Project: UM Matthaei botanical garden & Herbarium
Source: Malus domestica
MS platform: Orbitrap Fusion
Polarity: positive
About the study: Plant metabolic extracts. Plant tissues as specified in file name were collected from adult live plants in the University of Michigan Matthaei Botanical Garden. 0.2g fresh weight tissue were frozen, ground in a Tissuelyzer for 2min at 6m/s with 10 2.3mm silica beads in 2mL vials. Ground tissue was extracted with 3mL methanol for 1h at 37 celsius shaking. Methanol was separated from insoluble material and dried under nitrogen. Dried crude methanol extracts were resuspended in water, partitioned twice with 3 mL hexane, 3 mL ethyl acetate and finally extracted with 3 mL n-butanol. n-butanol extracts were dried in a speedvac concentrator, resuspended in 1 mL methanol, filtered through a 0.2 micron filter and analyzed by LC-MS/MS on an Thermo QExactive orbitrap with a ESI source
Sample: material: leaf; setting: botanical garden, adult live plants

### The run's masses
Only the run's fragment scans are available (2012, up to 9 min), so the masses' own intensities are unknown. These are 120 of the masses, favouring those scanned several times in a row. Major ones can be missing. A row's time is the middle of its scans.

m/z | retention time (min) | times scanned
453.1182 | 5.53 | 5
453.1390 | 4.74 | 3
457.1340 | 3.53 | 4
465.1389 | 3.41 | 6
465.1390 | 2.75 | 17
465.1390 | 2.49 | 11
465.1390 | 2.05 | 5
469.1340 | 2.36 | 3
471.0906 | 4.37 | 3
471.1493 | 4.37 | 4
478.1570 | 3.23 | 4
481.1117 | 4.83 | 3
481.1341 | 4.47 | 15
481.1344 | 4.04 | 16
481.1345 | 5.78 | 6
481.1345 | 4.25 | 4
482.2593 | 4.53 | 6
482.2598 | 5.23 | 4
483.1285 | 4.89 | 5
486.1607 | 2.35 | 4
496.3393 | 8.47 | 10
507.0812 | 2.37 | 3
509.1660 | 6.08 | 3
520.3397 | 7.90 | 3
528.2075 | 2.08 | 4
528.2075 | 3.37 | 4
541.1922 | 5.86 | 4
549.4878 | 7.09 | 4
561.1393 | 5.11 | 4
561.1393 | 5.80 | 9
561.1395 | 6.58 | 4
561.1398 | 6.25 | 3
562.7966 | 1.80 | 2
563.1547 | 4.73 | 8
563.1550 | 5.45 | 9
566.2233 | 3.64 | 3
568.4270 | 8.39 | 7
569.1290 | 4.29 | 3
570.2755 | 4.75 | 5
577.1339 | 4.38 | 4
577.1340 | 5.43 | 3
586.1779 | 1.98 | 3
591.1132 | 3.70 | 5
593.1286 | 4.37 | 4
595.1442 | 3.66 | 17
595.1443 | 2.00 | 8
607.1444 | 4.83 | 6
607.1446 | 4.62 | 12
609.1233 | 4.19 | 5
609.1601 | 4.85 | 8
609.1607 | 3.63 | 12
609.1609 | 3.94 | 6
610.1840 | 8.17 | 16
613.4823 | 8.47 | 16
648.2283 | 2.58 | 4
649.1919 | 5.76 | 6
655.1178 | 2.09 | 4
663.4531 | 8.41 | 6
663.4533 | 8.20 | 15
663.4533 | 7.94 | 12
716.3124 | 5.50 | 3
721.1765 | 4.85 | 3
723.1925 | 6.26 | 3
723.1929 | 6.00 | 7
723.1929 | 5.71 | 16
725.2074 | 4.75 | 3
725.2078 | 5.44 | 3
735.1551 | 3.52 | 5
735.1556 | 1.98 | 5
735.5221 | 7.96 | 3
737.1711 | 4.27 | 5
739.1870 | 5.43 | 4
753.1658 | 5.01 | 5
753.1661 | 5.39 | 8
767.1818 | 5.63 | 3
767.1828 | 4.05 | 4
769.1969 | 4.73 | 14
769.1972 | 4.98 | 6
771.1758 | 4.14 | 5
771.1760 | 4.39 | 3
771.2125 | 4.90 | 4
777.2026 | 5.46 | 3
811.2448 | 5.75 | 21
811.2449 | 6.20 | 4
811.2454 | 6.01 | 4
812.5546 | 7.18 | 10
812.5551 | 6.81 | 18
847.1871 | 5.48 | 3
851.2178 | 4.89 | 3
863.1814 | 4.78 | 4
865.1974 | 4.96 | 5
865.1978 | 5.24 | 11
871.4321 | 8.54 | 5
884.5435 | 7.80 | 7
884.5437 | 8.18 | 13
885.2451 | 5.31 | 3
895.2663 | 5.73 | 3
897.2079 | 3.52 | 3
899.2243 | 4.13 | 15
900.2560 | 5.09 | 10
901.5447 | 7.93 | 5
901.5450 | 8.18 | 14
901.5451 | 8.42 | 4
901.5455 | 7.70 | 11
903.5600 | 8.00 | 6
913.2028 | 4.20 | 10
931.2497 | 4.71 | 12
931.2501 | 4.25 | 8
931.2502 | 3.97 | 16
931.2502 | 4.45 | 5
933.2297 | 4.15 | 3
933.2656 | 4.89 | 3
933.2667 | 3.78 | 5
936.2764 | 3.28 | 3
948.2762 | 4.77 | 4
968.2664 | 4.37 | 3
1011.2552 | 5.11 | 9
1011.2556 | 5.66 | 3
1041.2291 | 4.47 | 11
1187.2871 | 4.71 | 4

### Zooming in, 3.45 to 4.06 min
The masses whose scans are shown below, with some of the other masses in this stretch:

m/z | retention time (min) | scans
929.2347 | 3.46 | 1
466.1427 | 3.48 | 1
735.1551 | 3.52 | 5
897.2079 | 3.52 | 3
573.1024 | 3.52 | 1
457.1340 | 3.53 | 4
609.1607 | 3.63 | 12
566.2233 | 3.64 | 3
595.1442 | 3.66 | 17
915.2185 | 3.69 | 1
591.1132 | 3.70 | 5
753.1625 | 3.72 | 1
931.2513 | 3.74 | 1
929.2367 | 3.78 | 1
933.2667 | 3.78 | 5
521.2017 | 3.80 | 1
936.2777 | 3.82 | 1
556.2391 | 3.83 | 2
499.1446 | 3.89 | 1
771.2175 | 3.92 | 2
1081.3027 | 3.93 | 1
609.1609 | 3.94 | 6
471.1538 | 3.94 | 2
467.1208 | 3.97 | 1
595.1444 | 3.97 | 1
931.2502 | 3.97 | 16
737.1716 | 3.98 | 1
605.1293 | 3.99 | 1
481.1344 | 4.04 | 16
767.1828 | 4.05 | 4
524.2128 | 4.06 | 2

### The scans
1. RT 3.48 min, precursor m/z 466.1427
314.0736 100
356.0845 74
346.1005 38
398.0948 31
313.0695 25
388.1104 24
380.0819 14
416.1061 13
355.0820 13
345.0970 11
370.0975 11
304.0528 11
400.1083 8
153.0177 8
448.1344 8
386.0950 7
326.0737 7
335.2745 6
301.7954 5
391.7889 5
Composition C22H25O11+; not identified further. What was isolated is the M+1 isotope of that ion.

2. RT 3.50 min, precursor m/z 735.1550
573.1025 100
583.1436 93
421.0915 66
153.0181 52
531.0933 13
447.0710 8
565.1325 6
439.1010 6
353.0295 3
Likely formula C36H30O17 ([M+H]+, ion C36H31O17+). Confidence 0.90. Class: Flavonoids.
Fragment ions: 153.0181 = C7H5O4+; 421.0915 = C23H17O8+; 439.1010 = C23H19O9+; 447.0710 = C24H15O9+; 531.0933 = C28H19O11+; 565.1325 = C29H25O12+ (C7H6O5 lost); 573.1025 = C30H21O12+ (C6H10O5 lost); 583.1436 = C29H27O13+ (C7H4O4 lost)

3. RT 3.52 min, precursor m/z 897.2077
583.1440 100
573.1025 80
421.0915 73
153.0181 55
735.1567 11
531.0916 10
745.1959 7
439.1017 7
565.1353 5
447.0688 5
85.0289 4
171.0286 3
Likely formula C42H40O22 ([M+H]+, ion C42H41O22+). Confidence 0.85. Class: Flavonoids.
Fragment ions: 153.0181 = C7H5O4+; 421.0915 = C23H17O8+; 439.1017 = C23H19O9+; 531.0916 = C28H19O11+; 565.1353 = C29H25O12+; 573.1025 = C30H21O12+; 583.1440 = C29H27O13+; 735.1567 = C36H31O17+ (C6H10O5 lost); 745.1959 = C35H37O18+ (C7H4O4 lost)

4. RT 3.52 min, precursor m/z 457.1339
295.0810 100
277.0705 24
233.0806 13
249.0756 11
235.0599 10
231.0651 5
Composition C20H25O12+; not identified further. Confidence 1.00.
Fragment ions: 231.0651 = C13H11O4+; 233.0806 = C13H13O4+; 235.0599 = C12H11O5+; 249.0756 = C13H13O5+; 277.0705 = C14H13O6+ (C6H12O6 lost); 295.0810 = C14H15O7+ (C6H10O5 lost)

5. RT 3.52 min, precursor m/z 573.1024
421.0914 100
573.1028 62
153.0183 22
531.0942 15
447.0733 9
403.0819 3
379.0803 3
Likely formula C30H20O12 ([M+H]+, ion C30H21O12+). Confidence 0.97. Class: Flavonoids.
Fragment ions: 153.0183 = C7H5O4+; 421.0914 = C23H17O8+ (C7H4O4 lost); 447.0733 = C24H15O9+ (C6H6O3 lost); 531.0942 = C28H19O11+ (C2H2O lost); 573.1028 = C30H21O12+ precursor

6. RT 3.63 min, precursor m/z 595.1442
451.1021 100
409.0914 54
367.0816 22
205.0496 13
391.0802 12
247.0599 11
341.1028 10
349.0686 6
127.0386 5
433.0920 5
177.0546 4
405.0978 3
Composition C30H27O13+; not identified further. Confidence 0.95.
Fragment ions: 127.0386 = C6H7O3+; 205.0496 = C11H9O4+; 247.0599 = C13H11O5+; 341.1028 = C19H17O6+; 367.0816 = C20H15O7+; 391.0802 = C22H15O7+; 409.0914 = C22H17O8+ (C8H10O5 lost); 433.0920 = C24H17O8+ (C6H10O5 lost); 451.1021 = C24H19O9+ (C6H8O4 lost)

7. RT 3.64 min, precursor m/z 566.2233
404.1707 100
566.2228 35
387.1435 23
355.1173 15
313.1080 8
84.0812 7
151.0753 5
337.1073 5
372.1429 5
Likely formula C27H35NO12 ([M+H]+, ion C27H36NO12+). Confidence 0.71.
Fragment ions: 84.0812 = C5H10N+; 151.0753 = C9H11O2+; 313.1080 = C18H17O5+; 355.1173 = C20H19O6+; 372.1429 = C20H22NO6+ (C7H14O6 lost); 387.1435 = C21H23O7+ (C6H13NO5 lost); 404.1707 = C21H26NO7+ (C6H10O5 lost); 566.2228 = C27H36NO12+ precursor
Candidates for C27H35NO12 [M+H]+, with the chance of each: 0.12 Ipecoside, C=CC1C(OC2OC(CO)C(O)C(O)C2O)OC=C(C(=O)OC)C1CC1c2cc(O)c(O)cc2CCN1C(C)=O; 0.88 none of these

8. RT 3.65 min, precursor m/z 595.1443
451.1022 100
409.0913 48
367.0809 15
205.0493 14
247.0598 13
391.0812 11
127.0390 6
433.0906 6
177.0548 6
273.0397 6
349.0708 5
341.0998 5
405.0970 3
Composition C30H27O13+; not identified further. Confidence 0.95.
Fragment ions: 127.0390 = C6H7O3+; 177.0548 = C10H9O3+; 205.0493 = C11H9O4+; 247.0598 = C13H11O5+; 273.0397 = C14H9O6+; 349.0708 = C20H13O6+; 367.0809 = C20H15O7+; 391.0812 = C22H15O7+; 409.0913 = C22H17O8+ (C8H10O5 lost); 433.0906 = C24H17O8+ (C6H10O5 lost); 451.1022 = C24H19O9+ (C6H8O4 lost)

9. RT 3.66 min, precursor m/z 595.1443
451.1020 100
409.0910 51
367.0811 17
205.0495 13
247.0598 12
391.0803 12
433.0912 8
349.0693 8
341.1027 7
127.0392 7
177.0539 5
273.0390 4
Composition C30H27O13+; not identified further. Confidence 0.95.
Fragment ions: 127.0392 = C6H7O3+; 177.0539 = C10H9O3+; 205.0495 = C11H9O4+; 247.0598 = C13H11O5+; 273.0390 = C14H9O6+; 341.1027 = C19H17O6+; 349.0693 = C20H13O6+; 367.0811 = C20H15O7+; 391.0803 = C22H15O7+; 409.0910 = C22H17O8+ (C8H10O5 lost); 433.0912 = C24H17O8+ (C6H10O5 lost); 451.1020 = C24H19O9+ (C6H8O4 lost)

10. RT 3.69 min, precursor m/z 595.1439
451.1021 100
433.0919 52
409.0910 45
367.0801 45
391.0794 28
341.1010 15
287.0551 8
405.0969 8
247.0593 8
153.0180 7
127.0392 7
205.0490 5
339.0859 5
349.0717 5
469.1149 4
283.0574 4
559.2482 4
Composition C30H27O13+; not identified further. Confidence 0.95.
Fragment ions: 127.0392 = C6H7O3+; 153.0180 = C7H5O4+; 205.0490 = C11H9O4+; 247.0593 = C13H11O5+; 287.0551 = C15H11O6+; 339.0859 = C19H15O6+; 341.1010 = C19H17O6+; 349.0717 = C20H13O6+; 367.0801 = C20H15O7+; 405.0969 = C23H17O7+ (C7H10O6 lost); 409.0910 = C22H17O8+ (C8H10O5 lost); 433.0919 = C24H17O8+ (C6H10O5 lost); 451.1021 = C24H19O9+ (C6H8O4 lost)

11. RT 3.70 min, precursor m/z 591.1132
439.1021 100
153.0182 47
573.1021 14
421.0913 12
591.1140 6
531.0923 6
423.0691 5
Likely formula C30H22O13 ([M+H]+, ion C30H23O13+). Confidence 0.93. Class: Flavonoids.
Fragment ions: 153.0182 = C7H5O4+; 421.0913 = C23H17O8+ (C7H6O5 lost); 439.1021 = C23H19O9+ (C7H4O4 lost); 531.0923 = C28H19O11+ (C2H4O2 lost); 573.1021 = C30H21O12+ (H2O lost); 591.1140 = C30H23O13+ precursor
Candidates for C30H22O13 [M+H]+, with the chance of each: 0.10 O=C1CC(c2ccc(O)c(O)c2-c2c(C3CC(=O)c4c(O)cc(O)cc4O3)cc(O)c(O)c2O)Oc2cc(O)cc(O)c21 (in silico); 0.90 none of these

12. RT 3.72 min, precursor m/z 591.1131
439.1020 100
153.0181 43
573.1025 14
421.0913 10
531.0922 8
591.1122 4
Likely formula C30H22O13 ([M+H]+, ion C30H23O13+). Confidence 0.94. Class: Flavonoids.
Fragment ions: 153.0181 = C7H5O4+; 421.0913 = C23H17O8+ (C7H6O5 lost); 439.1020 = C23H19O9+ (C7H4O4 lost); 531.0922 = C28H19O11+ (C2H4O2 lost); 573.1025 = C30H21O12+ (H2O lost); 591.1122 = C30H23O13+ precursor
Candidates for C30H22O13 [M+H]+, with the chance of each: 0.10 O=C1CC(c2ccc(O)c(O)c2-c2c(C3CC(=O)c4c(O)cc(O)cc4O3)cc(O)c(O)c2O)Oc2cc(O)cc(O)c21 (in silico); 0.90 none of these

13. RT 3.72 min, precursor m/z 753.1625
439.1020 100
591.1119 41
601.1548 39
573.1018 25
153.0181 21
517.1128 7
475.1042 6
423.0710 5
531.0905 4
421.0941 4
Losses from the precursor: C6H10O5 to 591.1119, C6H12O6 to 573.1018. Candidate ion formulas, none certain: C34H34NaO18+, score 0.32; C36H33O18+, score 0.10.

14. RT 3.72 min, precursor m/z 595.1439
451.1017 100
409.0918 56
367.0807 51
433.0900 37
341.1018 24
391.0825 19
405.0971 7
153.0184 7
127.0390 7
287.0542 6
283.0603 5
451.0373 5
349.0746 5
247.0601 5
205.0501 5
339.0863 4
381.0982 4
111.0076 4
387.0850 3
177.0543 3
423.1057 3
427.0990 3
Composition C30H27O13+; not identified further. Confidence 0.95.
Fragment ions: 127.0390 = C6H7O3+; 153.0184 = C7H5O4+; 205.0501 = C11H9O4+; 247.0601 = C13H11O5+; 283.0603 = C16H11O5+; 287.0542 = C15H11O6+; 339.0863 = C19H15O6+; 341.1018 = C19H17O6+; 367.0807 = C20H15O7+; 391.0825 = C22H15O7+; 405.0971 = C23H17O7+ (C7H10O6 lost); 409.0918 = C22H17O8+ (C8H10O5 lost); 433.0900 = C24H17O8+ (C6H10O5 lost); 451.1017 = C24H19O9+ (C6H8O4 lost)

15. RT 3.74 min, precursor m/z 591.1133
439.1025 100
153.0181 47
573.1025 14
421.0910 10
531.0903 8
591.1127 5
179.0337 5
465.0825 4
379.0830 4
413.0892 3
Composition C30H23O13+; not identified further. Confidence 0.99. Class: Flavonoids.
Fragment ions: 153.0181 = C7H5O4+; 179.0337 = C9H7O4+; 421.0910 = C23H17O8+ (C7H6O5 lost); 439.1025 = C23H19O9+ (C7H4O4 lost); 465.0825 = C24H17O10+ (C6H6O3 lost); 531.0903 = C28H19O11+ (C2H4O2 lost); 573.1025 = C30H21O12+ (H2O lost); 591.1127 = C30H23O13+ precursor

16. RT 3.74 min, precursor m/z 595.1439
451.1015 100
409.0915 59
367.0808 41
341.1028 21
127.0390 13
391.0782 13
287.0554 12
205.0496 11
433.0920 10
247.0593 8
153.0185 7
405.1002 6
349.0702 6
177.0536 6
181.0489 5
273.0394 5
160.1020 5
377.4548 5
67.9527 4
Composition C30H27O13+; not identified further. Confidence 0.95.
Fragment ions: 127.0390 = C6H7O3+; 153.0185 = C7H5O4+; 181.0489 = C9H9O4+; 205.0496 = C11H9O4+; 247.0593 = C13H11O5+; 273.0394 = C14H9O6+; 287.0554 = C15H11O6+; 341.1028 = C19H17O6+; 349.0702 = C20H13O6+; 367.0808 = C20H15O7+; 409.0915 = C22H17O8+ (C8H10O5 lost); 433.0920 = C24H17O8+ (C6H10O5 lost); 451.1015 = C24H19O9+ (C6H8O4 lost)

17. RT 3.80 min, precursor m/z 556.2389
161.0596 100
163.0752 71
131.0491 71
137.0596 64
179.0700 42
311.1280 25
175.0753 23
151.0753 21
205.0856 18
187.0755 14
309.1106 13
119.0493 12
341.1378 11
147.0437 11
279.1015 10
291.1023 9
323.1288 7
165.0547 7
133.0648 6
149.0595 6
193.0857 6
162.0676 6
[M+NH4]+ of C26H34O12; a weak lead is COc1cc(C(OC2OC(CO)C(O)C(O)C2O)C(CO)Oc2ccc(C=CCO)cc2OC)ccc1O or something close to it. Confidence 0.53.
Fragment ions: 119.0493 = C8H7O+; 131.0491 = C9H7O+; 133.0648 = C9H9O+; 137.0596 = C8H9O2+; 147.0437 = C9H7O2+; 149.0595 = C9H9O2+; 151.0753 = C9H11O2+; 161.0596 = C10H9O2+; 163.0752 = C10H11O2+; 165.0547 = C9H9O3+; 175.0753 = C11H11O2+; 179.0700 = C10H11O3+; 187.0755 = C12H11O2+; 193.0857 = C11H13O3+; 205.0856 = C12H13O3+; 279.1015 = C18H15O3+; 291.1023 = C19H15O3+

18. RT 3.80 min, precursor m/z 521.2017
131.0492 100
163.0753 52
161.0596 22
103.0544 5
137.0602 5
Appears at about the same time as scan 17, and the two masses fit one molecule, C26H34O12, as [M+NH4]+ there and [M+H-H2O]+ here. That would make the ion C26H33O11+.
Fragment ions: 103.0544 = C8H7+; 131.0492 = C9H7O+; 137.0602 = C8H9O2+; 161.0596 = C10H9O2+; 163.0753 = C10H11O2+

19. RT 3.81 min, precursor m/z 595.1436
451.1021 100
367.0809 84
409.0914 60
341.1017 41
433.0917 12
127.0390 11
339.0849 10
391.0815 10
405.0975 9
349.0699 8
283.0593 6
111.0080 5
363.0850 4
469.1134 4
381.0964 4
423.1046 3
Composition C30H27O13+; not identified further. Confidence 0.95.
Fragment ions: 111.0080 = C5H3O3+; 127.0390 = C6H7O3+; 283.0593 = C16H11O5+; 341.1017 = C19H17O6+; 349.0699 = C20H13O6+; 363.0850 = C21H15O6+; 367.0809 = C20H15O7+; 381.0964 = C21H17O7+; 391.0815 = C22H15O7+; 405.0975 = C23H17O7+ (C7H10O6 lost); 409.0914 = C22H17O8+ (C8H10O5 lost); 433.0917 = C24H17O8+ (C6H10O5 lost); 451.1021 = C24H19O9+ (C6H8O4 lost); 469.1134 = C24H21O10+ (C6H6O3 lost)

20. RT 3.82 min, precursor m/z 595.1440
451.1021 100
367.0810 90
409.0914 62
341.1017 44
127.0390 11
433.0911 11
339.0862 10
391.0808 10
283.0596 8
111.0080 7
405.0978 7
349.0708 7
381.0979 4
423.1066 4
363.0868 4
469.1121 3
Composition C30H27O13+; not identified further. Confidence 0.95.
Fragment ions: 111.0080 = C5H3O3+; 127.0390 = C6H7O3+; 283.0596 = C16H11O5+; 339.0862 = C19H15O6+; 341.1017 = C19H17O6+; 349.0708 = C20H13O6+; 367.0810 = C20H15O7+; 381.0979 = C21H17O7+; 391.0808 = C22H15O7+; 405.0978 = C23H17O7+ (C7H10O6 lost); 409.0914 = C22H17O8+ (C8H10O5 lost); 433.0911 = C24H17O8+ (C6H10O5 lost); 451.1021 = C24H19O9+ (C6H8O4 lost)

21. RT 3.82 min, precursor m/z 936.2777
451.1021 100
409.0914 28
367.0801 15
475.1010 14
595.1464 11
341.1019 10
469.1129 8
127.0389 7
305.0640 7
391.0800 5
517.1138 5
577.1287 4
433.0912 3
Ion formula probably C42H50NO23+. This ion alone may not settle the call. Confidence 0.74.
Fragment ions: 127.0389 = C6H7O3+; 341.1019 = C19H17O6+; 367.0801 = C20H15O7+; 391.0800 = C22H15O7+; 409.0914 = C22H17O8+; 451.1021 = C24H19O9+; 469.1129 = C24H21O10+; 475.1010 = C26H19O9+; 517.1138 = C28H21O10+; 595.1464 = C30H27O13+

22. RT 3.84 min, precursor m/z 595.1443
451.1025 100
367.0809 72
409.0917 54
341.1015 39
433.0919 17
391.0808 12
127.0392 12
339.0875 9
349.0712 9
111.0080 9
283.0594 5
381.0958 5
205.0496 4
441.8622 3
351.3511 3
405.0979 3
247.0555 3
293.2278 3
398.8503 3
Composition C30H27O13+; not identified further. Confidence 0.95.
Fragment ions: 111.0080 = C5H3O3+; 127.0392 = C6H7O3+; 205.0496 = C11H9O4+; 283.0594 = C16H11O5+; 339.0875 = C19H15O6+; 341.1015 = C19H17O6+; 349.0712 = C20H13O6+; 367.0809 = C20H15O7+; 381.0958 = C21H17O7+; 391.0808 = C22H15O7+; 409.0917 = C22H17O8+ (C8H10O5 lost); 433.0919 = C24H17O8+ (C6H10O5 lost); 451.1025 = C24H19O9+ (C6H8O4 lost)

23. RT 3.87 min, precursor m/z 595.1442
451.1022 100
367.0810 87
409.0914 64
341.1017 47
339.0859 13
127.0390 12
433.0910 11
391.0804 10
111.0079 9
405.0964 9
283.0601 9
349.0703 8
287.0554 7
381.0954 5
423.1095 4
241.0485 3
Composition C30H27O13+; not identified further. Confidence 0.95.
Fragment ions: 111.0079 = C5H3O3+; 127.0390 = C6H7O3+; 283.0601 = C16H11O5+; 287.0554 = C15H11O6+; 339.0859 = C19H15O6+; 341.1017 = C19H17O6+; 349.0703 = C20H13O6+; 367.0810 = C20H15O7+; 381.0954 = C21H17O7+; 391.0804 = C22H15O7+; 405.0964 = C23H17O7+ (C7H10O6 lost); 409.0914 = C22H17O8+ (C8H10O5 lost); 423.1095 = C23H19O8+ (C7H8O5 lost); 433.0910 = C24H17O8+ (C6H10O5 lost); 451.1022 = C24H19O9+ (C6H8O4 lost)

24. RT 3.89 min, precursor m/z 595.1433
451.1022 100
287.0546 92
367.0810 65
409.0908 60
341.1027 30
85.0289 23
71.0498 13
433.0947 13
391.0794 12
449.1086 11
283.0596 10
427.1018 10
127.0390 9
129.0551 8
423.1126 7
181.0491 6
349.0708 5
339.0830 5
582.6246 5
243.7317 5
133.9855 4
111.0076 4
Composition C30H27O13+; not identified further. Confidence 0.95.
Fragment ions: 71.0498 = C4H7O+; 85.0289 = C4H5O2+; 111.0076 = C5H3O3+; 127.0390 = C6H7O3+; 129.0551 = C6H9O3+; 181.0491 = C9H9O4+; 283.0596 = C16H11O5+; 287.0546 = C15H11O6+; 341.1027 = C19H17O6+; 349.0708 = C20H13O6+; 367.0810 = C20H15O7+; 409.0908 = C22H17O8+ (C8H10O5 lost); 427.1018 = C22H19O9+ (C8H8O4 lost); 449.1086 = C21H21O11+ (C9H6O2 lost); 451.1022 = C24H19O9+ (C6H8O4 lost)

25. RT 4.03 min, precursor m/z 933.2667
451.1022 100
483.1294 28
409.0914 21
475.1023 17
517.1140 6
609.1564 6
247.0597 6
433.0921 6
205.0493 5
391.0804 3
Ion formula probably C43H49O23+. Confidence 0.58.
Fragment ions: 205.0493 = C11H9O4+; 247.0597 = C13H11O5+; 409.0914 = C22H17O8+; 433.0921 = C24H17O8+; 451.1022 = C24H19O9+; 475.1023 = C26H19O9+; 483.1294 = C25H23O10+; 517.1140 = C28H21O10+

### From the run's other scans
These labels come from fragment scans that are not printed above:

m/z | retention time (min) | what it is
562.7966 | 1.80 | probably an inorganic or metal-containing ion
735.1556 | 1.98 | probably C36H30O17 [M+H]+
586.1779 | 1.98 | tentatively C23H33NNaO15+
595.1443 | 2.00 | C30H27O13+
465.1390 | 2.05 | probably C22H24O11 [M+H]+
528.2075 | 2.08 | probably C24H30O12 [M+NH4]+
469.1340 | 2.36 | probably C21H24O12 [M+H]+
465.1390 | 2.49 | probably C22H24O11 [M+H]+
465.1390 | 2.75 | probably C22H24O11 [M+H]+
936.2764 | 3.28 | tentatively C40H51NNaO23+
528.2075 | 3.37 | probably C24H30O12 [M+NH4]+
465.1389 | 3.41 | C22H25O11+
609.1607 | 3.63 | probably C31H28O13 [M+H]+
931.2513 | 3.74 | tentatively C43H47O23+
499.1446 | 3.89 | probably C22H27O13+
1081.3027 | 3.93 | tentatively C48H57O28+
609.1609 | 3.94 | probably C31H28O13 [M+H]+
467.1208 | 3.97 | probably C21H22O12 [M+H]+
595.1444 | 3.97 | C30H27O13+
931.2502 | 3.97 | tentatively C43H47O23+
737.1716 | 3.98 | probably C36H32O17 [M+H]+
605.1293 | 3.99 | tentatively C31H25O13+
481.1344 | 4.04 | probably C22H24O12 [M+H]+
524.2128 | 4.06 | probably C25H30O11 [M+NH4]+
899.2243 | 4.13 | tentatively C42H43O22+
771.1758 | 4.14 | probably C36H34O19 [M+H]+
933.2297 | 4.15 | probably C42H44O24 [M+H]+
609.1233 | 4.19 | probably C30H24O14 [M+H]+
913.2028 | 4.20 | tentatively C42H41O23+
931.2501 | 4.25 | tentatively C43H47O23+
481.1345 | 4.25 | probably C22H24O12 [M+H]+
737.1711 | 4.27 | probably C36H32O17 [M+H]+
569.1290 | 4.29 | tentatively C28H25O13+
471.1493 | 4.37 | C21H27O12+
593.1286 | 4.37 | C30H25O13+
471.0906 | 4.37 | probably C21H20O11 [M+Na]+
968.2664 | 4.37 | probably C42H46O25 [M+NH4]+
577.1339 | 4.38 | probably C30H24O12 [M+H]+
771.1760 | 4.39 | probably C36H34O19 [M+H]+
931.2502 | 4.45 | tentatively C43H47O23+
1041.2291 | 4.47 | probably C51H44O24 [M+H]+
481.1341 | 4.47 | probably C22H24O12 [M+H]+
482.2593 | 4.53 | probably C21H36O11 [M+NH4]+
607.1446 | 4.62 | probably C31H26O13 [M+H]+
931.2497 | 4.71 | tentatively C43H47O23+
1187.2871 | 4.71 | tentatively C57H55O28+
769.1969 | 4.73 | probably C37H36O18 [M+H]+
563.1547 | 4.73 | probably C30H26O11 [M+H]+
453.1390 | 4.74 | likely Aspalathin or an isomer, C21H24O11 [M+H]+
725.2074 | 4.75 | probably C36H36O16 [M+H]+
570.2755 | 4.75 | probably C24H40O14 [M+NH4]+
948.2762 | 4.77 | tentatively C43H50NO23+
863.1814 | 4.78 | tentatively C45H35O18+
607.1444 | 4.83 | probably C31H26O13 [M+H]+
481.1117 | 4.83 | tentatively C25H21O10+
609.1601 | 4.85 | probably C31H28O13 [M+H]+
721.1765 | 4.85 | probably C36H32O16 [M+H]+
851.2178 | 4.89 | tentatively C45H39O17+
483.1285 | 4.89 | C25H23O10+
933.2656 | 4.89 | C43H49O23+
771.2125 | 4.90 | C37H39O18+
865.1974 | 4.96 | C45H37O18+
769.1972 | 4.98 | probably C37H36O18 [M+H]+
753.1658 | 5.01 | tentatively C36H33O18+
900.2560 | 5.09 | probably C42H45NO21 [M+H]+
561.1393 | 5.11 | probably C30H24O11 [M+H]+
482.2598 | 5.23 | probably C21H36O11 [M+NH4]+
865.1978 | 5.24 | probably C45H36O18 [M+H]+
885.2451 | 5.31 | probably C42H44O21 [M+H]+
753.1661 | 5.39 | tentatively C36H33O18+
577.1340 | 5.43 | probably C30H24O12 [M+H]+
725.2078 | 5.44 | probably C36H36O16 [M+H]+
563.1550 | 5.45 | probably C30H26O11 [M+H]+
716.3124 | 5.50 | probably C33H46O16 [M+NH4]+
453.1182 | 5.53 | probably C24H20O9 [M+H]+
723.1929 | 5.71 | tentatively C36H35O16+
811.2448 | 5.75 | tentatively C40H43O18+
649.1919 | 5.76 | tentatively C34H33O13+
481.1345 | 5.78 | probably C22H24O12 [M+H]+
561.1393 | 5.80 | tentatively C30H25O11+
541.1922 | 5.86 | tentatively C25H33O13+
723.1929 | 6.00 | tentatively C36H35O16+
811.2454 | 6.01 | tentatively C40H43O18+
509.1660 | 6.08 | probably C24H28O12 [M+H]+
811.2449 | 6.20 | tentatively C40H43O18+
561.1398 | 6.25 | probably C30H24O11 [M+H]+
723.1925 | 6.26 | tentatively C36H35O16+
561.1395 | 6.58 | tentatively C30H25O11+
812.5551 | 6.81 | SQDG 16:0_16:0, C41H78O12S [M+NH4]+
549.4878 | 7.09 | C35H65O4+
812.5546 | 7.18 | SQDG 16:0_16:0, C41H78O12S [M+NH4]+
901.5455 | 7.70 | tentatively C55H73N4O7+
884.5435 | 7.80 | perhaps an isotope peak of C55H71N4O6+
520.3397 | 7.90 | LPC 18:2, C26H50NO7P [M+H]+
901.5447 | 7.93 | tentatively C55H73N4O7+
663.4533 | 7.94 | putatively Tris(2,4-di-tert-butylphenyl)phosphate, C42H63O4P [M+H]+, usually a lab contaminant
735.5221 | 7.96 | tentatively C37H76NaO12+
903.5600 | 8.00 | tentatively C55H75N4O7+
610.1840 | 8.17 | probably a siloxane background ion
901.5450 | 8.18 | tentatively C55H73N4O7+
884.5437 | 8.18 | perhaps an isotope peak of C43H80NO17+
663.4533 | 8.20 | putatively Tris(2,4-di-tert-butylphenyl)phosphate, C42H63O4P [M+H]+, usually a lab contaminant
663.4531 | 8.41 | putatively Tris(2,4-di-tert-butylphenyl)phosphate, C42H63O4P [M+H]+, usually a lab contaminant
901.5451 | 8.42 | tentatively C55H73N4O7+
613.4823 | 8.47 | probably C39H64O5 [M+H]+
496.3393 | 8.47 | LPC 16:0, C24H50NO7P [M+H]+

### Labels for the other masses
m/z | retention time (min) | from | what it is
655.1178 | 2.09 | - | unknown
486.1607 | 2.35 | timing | probably [M+NH4]+ of the molecule that gives 469.1340 (C21H24O12)
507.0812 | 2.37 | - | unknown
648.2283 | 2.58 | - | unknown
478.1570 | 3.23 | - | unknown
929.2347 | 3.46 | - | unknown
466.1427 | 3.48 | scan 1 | perhaps an isotope peak of C22H25O11+
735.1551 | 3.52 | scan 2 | probably C36H30O17 [M+H]+
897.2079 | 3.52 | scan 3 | probably C42H40O22 [M+H]+
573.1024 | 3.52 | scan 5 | probably C30H20O12 [M+H]+
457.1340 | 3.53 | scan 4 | C20H25O12+
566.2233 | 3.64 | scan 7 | probably C27H35NO12 [M+H]+
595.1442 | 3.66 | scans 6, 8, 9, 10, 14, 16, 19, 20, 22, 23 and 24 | C30H27O13+
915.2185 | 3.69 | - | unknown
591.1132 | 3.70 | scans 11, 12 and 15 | probably C30H22O13 [M+H]+
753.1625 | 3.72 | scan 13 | unknown
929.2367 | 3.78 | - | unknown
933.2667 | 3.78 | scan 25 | tentatively C43H49O23+
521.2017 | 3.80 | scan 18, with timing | probably [M+H-H2O]+ of the molecule that gives 556.2391 (C26H34O12)
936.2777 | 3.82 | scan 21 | tentatively C42H50NO23+
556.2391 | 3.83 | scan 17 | tentatively COc1cc(C(OC2OC(CO)C(O)C(O)C2O)C(CO)Oc2ccc(C=CCO)cc2OC)ccc1O or an isomer, C26H34O12 [M+NH4]+
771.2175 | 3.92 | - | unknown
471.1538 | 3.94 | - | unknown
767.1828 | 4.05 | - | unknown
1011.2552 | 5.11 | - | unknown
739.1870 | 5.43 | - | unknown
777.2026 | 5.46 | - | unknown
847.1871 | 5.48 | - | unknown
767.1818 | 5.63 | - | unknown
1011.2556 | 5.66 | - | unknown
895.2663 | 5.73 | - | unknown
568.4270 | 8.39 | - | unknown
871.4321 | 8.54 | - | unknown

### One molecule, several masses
- At 2.36 min, 2 masses probably come from one molecule, C21H24O12: 469.1340 [M+H]+ and 486.1607 [M+NH4]+.
- At 3.83 min, 2 masses probably come from one molecule, tentatively COc1cc(C(OC2OC(CO)C(O)C(O)C2O)C(CO)Oc2ccc(C=CCO)cc2OC)ccc1O or an isomer (C26H34O12): 556.2391 [M+NH4]+ and 521.2017 [M+H-H2O]+.